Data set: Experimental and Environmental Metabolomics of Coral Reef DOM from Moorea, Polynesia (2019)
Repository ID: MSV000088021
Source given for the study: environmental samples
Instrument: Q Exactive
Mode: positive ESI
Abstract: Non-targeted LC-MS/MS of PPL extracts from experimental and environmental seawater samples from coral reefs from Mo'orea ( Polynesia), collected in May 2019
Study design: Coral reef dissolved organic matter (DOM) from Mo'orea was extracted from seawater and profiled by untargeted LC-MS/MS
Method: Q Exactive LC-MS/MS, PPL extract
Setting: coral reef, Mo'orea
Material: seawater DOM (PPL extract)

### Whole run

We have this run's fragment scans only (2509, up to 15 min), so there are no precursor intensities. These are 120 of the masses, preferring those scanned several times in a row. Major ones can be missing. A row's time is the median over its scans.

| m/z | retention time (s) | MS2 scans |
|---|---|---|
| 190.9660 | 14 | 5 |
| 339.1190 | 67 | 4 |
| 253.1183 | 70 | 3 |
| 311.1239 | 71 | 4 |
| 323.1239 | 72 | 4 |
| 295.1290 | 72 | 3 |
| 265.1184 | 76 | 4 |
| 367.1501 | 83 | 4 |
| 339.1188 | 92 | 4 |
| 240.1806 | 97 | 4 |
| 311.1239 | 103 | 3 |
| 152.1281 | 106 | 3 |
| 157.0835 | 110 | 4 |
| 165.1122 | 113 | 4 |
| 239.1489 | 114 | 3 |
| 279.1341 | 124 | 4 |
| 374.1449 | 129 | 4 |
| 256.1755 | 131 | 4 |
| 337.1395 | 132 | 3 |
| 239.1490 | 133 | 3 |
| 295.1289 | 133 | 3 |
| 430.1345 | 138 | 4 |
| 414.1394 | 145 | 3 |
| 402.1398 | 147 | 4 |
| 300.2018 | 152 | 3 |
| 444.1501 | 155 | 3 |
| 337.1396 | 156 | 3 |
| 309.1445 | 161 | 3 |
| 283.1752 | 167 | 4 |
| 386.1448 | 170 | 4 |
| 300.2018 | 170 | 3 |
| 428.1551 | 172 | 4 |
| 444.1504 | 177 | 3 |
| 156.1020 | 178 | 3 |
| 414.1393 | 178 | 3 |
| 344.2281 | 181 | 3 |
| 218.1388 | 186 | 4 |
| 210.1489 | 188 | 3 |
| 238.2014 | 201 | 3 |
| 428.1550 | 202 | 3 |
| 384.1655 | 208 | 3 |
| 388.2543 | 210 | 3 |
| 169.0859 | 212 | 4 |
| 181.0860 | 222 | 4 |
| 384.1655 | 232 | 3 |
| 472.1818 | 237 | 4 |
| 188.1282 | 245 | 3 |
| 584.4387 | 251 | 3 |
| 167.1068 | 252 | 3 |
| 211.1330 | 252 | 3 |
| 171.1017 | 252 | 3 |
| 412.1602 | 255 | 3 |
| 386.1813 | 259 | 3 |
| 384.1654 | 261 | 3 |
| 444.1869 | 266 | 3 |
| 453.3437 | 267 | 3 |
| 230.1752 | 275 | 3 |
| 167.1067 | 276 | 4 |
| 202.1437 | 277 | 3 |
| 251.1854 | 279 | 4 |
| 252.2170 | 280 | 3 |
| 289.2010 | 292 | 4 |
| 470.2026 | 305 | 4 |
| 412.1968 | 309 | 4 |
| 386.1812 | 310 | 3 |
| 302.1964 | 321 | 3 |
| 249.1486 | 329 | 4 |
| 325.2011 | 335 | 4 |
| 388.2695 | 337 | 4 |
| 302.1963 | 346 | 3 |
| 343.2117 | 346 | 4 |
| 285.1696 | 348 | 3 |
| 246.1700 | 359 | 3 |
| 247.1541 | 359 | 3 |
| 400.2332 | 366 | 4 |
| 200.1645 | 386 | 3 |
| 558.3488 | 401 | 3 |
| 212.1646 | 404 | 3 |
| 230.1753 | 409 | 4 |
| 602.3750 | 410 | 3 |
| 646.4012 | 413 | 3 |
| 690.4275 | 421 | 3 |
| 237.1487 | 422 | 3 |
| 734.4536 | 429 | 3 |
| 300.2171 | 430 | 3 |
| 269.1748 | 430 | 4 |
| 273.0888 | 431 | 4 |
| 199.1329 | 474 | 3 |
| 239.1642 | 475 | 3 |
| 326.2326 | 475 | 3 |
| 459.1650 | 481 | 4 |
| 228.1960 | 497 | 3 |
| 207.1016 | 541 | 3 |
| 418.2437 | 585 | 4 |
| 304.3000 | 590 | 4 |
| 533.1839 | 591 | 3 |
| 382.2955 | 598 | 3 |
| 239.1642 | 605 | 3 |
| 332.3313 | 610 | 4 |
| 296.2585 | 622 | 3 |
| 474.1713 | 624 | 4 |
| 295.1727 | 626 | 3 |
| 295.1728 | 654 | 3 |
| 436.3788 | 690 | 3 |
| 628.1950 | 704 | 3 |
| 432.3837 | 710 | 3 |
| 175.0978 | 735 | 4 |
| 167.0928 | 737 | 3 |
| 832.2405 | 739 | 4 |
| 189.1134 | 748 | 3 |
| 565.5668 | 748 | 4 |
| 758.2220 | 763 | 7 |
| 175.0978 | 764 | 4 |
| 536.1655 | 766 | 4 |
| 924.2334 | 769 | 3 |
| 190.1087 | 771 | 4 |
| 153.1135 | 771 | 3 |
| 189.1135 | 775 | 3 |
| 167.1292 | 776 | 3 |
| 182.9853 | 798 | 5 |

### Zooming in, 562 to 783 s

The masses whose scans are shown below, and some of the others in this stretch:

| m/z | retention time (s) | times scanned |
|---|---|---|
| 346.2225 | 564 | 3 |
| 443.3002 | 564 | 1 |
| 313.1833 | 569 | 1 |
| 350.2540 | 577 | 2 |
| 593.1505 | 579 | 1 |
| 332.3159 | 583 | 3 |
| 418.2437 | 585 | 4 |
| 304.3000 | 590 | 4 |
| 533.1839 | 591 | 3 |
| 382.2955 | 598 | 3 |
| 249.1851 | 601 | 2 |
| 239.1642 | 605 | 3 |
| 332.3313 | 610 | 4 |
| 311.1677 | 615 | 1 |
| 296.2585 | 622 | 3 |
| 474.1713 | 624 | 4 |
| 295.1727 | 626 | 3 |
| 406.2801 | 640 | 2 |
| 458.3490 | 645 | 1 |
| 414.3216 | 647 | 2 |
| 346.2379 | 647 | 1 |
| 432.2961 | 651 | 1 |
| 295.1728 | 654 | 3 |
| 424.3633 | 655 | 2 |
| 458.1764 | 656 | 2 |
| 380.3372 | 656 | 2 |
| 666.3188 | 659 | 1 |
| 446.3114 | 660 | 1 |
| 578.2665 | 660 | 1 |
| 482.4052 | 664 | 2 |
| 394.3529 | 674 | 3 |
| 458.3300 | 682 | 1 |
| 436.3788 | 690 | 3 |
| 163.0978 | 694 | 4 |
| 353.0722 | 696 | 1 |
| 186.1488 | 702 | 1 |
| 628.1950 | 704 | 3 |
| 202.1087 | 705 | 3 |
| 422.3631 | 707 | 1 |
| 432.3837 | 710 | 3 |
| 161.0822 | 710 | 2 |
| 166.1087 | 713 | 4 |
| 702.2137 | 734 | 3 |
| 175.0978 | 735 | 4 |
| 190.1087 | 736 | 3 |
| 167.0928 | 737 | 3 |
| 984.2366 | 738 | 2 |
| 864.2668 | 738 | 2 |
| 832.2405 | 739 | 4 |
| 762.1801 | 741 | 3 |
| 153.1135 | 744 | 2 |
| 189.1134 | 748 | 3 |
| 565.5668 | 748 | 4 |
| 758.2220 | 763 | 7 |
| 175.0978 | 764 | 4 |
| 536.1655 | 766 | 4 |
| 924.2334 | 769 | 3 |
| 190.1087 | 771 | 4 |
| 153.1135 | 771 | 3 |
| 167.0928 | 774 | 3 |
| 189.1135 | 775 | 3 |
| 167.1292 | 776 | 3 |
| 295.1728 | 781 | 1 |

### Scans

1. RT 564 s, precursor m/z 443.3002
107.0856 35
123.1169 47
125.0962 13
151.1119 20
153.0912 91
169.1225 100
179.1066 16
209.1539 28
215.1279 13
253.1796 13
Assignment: Fragments: 169.1225 C10H17O2+, 153.0912 C9H13O2+, 123.1169 C9H15+, 107.0856 C8H11+. Likely formula C24H42O7 ([M+H]+, ion C24H43O7+).

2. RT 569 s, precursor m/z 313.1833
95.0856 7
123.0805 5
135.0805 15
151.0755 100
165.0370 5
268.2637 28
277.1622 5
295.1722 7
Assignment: Ion formula probably C17H29O3S+.

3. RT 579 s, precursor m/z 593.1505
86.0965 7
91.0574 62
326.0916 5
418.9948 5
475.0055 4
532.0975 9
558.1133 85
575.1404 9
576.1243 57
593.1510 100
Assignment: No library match. Formula candidates: C31H30ClN2O6S+, score 0.08. Neutral losses: NH3 to 576.1243, H2O to 575.1404, H2O + NH3 to 558.1133. Small ions: 86.0965 C5H12N+.

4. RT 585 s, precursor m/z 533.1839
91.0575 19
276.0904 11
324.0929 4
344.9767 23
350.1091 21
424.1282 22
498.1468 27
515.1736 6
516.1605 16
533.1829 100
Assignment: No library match. No confident formula. Neutral losses: H2O to 515.1736, H2O + NH3 to 498.1468.

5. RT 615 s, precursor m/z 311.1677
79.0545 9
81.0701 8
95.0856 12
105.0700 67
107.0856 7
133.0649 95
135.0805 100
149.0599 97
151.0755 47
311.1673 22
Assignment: Fragment formulas: 149.0599 C9H9O2+, 135.0805 C9H11O+. Level 4: C17H27O3S+.

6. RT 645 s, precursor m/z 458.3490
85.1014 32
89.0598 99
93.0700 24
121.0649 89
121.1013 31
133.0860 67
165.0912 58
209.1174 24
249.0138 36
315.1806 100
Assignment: Peaks explained: 315.1806 C16H27O6+, 121.0649 C8H9O+. Likely formula C25H44O6 ([M+NH4]+, ion C25H48NO6+). Likely class: Benzene and substituted derivatives.
Candidates for C25H44O6 [M+NH4]+, with the chance of each: CCCCCCC(C)(C)c1ccc(OCCOCCOCCOCCOCCO)cc1, p=28% | CCCCCCCCCc1ccc(OCCOCCOCCOCCOCCO)cc1, p=14% | something else, p=58%

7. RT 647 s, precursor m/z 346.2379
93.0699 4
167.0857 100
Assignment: Peaks explained: 167.0857 C13H11+, 93.0699 C7H9+. Likely formula C21H28O3 ([M+NH4]+, ion C21H32NO3+).

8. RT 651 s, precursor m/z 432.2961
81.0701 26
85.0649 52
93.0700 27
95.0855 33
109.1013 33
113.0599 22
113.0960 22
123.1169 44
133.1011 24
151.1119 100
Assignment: Likely formula C22H38O7 ([M+NH4]+, ion C22H42NO7+). A better scan would help confirm this.

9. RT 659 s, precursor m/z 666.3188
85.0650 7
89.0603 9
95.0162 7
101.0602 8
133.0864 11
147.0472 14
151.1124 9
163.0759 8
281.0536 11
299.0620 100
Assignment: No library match. No confident formula. Small ions: 151.1124 C10H15O+, 133.0864 C6H13O3+, 101.0602 C5H9O2+, 89.0603 C4H9O2+, 85.0650 C5H9O+.

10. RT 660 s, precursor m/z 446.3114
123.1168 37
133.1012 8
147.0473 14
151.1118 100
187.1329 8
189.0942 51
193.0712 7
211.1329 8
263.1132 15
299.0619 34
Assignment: Fragments: 263.1132 C11H19O7+, 151.1118 C10H15O+, 123.1168 C9H15+. Ion formula probably C23H44NO7+.

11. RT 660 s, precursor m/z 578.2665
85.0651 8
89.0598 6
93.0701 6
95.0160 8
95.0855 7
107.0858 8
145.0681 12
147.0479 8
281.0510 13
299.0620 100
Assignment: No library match. No confident formula. Small ions: 107.0858 C8H11+, 95.0855 C7H11+, 93.0701 C7H9+, 89.0598 C4H9O2+, 85.0651 C5H9O+.

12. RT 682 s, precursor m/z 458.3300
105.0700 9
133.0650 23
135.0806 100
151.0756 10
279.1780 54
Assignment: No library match. Formula candidates: C25H48NO4S+, score 0.43. Small ions: 151.0756 C9H11O2+, 135.0806 C9H11O+, 105.0700 C8H9+.

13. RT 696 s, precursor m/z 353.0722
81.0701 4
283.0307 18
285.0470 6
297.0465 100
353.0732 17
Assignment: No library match. Formula candidates: C16H18ClN2O3S+, score 0.21; C13H21O7S2+, score 0.10.

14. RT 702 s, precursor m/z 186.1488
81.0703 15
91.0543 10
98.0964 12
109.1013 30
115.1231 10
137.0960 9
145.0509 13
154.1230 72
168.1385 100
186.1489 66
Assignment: Assigned product ions: 168.1385 C10H18NO+, 154.1230 C9H16NO+. The ion is C10H20NO2+.

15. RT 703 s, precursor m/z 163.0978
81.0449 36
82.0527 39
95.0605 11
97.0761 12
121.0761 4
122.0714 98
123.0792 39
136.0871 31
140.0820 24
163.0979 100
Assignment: The ion is C8H11N4+.

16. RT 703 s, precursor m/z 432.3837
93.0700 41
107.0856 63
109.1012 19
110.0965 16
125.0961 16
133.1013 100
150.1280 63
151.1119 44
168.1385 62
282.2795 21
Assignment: The ion is C28H50NO2+.

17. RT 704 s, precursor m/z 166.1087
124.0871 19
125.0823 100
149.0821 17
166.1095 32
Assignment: Peaks explained: 149.0821 C7H9N4+, 125.0823 C5H9N4+, 124.0871 C6H10N3+. The ion is C7H12N5+.

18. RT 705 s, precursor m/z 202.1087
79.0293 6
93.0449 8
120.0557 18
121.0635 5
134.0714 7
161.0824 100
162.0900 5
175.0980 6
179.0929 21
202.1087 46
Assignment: The ion is C10H12N5+.

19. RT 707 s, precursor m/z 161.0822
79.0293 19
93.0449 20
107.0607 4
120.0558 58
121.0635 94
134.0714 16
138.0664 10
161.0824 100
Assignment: The ion is C8H9N4+.

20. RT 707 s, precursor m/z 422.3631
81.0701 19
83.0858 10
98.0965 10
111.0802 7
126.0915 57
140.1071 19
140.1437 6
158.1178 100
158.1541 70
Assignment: Fragment formulas: 158.1541 C9H20NO+, 158.1178 C8H16NO2+. Likely formula C26H47NO3 ([M+H]+, ion C26H48NO3+).

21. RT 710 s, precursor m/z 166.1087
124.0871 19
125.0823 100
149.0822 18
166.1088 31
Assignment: Assigned ions: 149.0822 C7H9N4+, 125.0823 C5H9N4+, 124.0871 C6H10N3+. The ion is C7H12N5+.

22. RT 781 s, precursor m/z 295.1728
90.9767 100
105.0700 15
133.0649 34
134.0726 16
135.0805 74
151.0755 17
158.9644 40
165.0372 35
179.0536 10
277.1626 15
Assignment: Fragments: 165.0372 C9H9OS+, 151.0755 C9H11O2+, 135.0805 C9H11O+, 133.0649 C9H9O+. Ion formula probably C17H27O2S+.

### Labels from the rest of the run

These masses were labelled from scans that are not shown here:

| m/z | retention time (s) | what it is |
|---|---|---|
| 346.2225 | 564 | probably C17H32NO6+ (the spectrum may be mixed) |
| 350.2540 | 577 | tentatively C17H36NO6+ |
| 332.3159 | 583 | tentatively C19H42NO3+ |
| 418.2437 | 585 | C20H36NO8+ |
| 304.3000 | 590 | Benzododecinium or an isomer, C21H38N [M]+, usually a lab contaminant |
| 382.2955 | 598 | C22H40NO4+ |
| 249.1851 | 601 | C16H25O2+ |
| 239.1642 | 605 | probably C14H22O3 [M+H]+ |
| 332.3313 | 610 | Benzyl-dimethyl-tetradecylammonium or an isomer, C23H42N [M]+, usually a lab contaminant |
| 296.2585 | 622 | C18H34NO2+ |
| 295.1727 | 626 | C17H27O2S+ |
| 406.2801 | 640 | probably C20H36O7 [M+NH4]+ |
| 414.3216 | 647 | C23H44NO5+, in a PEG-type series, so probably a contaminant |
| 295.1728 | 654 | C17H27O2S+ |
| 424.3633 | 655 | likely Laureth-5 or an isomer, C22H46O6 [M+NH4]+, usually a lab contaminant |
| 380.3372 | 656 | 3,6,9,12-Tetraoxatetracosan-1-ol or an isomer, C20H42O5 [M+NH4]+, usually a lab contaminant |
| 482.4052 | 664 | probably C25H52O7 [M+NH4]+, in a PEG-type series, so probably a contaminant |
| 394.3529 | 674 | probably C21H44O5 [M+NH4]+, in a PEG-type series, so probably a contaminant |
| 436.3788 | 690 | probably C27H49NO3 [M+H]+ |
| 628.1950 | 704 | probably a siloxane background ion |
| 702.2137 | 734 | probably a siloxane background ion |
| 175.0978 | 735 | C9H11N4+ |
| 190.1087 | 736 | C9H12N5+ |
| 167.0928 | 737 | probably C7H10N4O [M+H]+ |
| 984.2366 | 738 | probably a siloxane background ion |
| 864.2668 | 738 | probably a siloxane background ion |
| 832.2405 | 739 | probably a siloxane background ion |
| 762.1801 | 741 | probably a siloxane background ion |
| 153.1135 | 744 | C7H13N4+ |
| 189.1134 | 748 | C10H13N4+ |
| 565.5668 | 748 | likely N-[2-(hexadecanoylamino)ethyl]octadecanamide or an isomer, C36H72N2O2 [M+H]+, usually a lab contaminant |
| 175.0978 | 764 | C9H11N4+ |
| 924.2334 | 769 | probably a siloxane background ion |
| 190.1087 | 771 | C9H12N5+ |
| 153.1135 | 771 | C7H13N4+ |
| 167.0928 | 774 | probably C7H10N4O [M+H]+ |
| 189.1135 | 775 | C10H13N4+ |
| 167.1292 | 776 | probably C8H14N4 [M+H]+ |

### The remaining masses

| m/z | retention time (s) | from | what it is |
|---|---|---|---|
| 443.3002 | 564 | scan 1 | probably C24H42O7 [M+H]+ |
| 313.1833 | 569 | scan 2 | tentatively C17H29O3S+ |
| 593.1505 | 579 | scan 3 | unknown |
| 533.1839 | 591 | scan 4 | unknown |
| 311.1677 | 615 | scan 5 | C17H27O3S+ |
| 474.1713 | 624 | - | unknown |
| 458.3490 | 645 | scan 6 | probably C25H44O6 [M+NH4]+, in a PEG-type series, so probably a contaminant |
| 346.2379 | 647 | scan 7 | probably C21H28O3 [M+NH4]+ |
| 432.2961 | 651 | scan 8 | probably C22H38O7 [M+NH4]+ |
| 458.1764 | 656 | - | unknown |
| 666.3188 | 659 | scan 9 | unknown |
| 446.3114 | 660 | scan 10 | tentatively C23H44NO7+ |
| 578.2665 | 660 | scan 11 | unknown |
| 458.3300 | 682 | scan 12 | unknown |
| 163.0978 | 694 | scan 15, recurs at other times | C8H11N4+ (perhaps background, or a peak's tail) |
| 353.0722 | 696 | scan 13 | unknown |
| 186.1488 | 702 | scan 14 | C10H20NO2+ |
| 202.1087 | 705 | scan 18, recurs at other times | C10H12N5+ (perhaps background, or a peak's tail) |
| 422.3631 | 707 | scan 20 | probably C26H47NO3 [M+H]+ |
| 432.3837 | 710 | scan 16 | C28H50NO2+ |
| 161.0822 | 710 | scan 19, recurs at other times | C8H9N4+ (perhaps background, or a peak's tail) |
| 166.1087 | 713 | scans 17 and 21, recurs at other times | C7H12N5+ (perhaps background, or a peak's tail) |
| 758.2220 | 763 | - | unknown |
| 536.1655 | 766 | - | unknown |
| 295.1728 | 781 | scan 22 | tentatively C17H27O2S+ |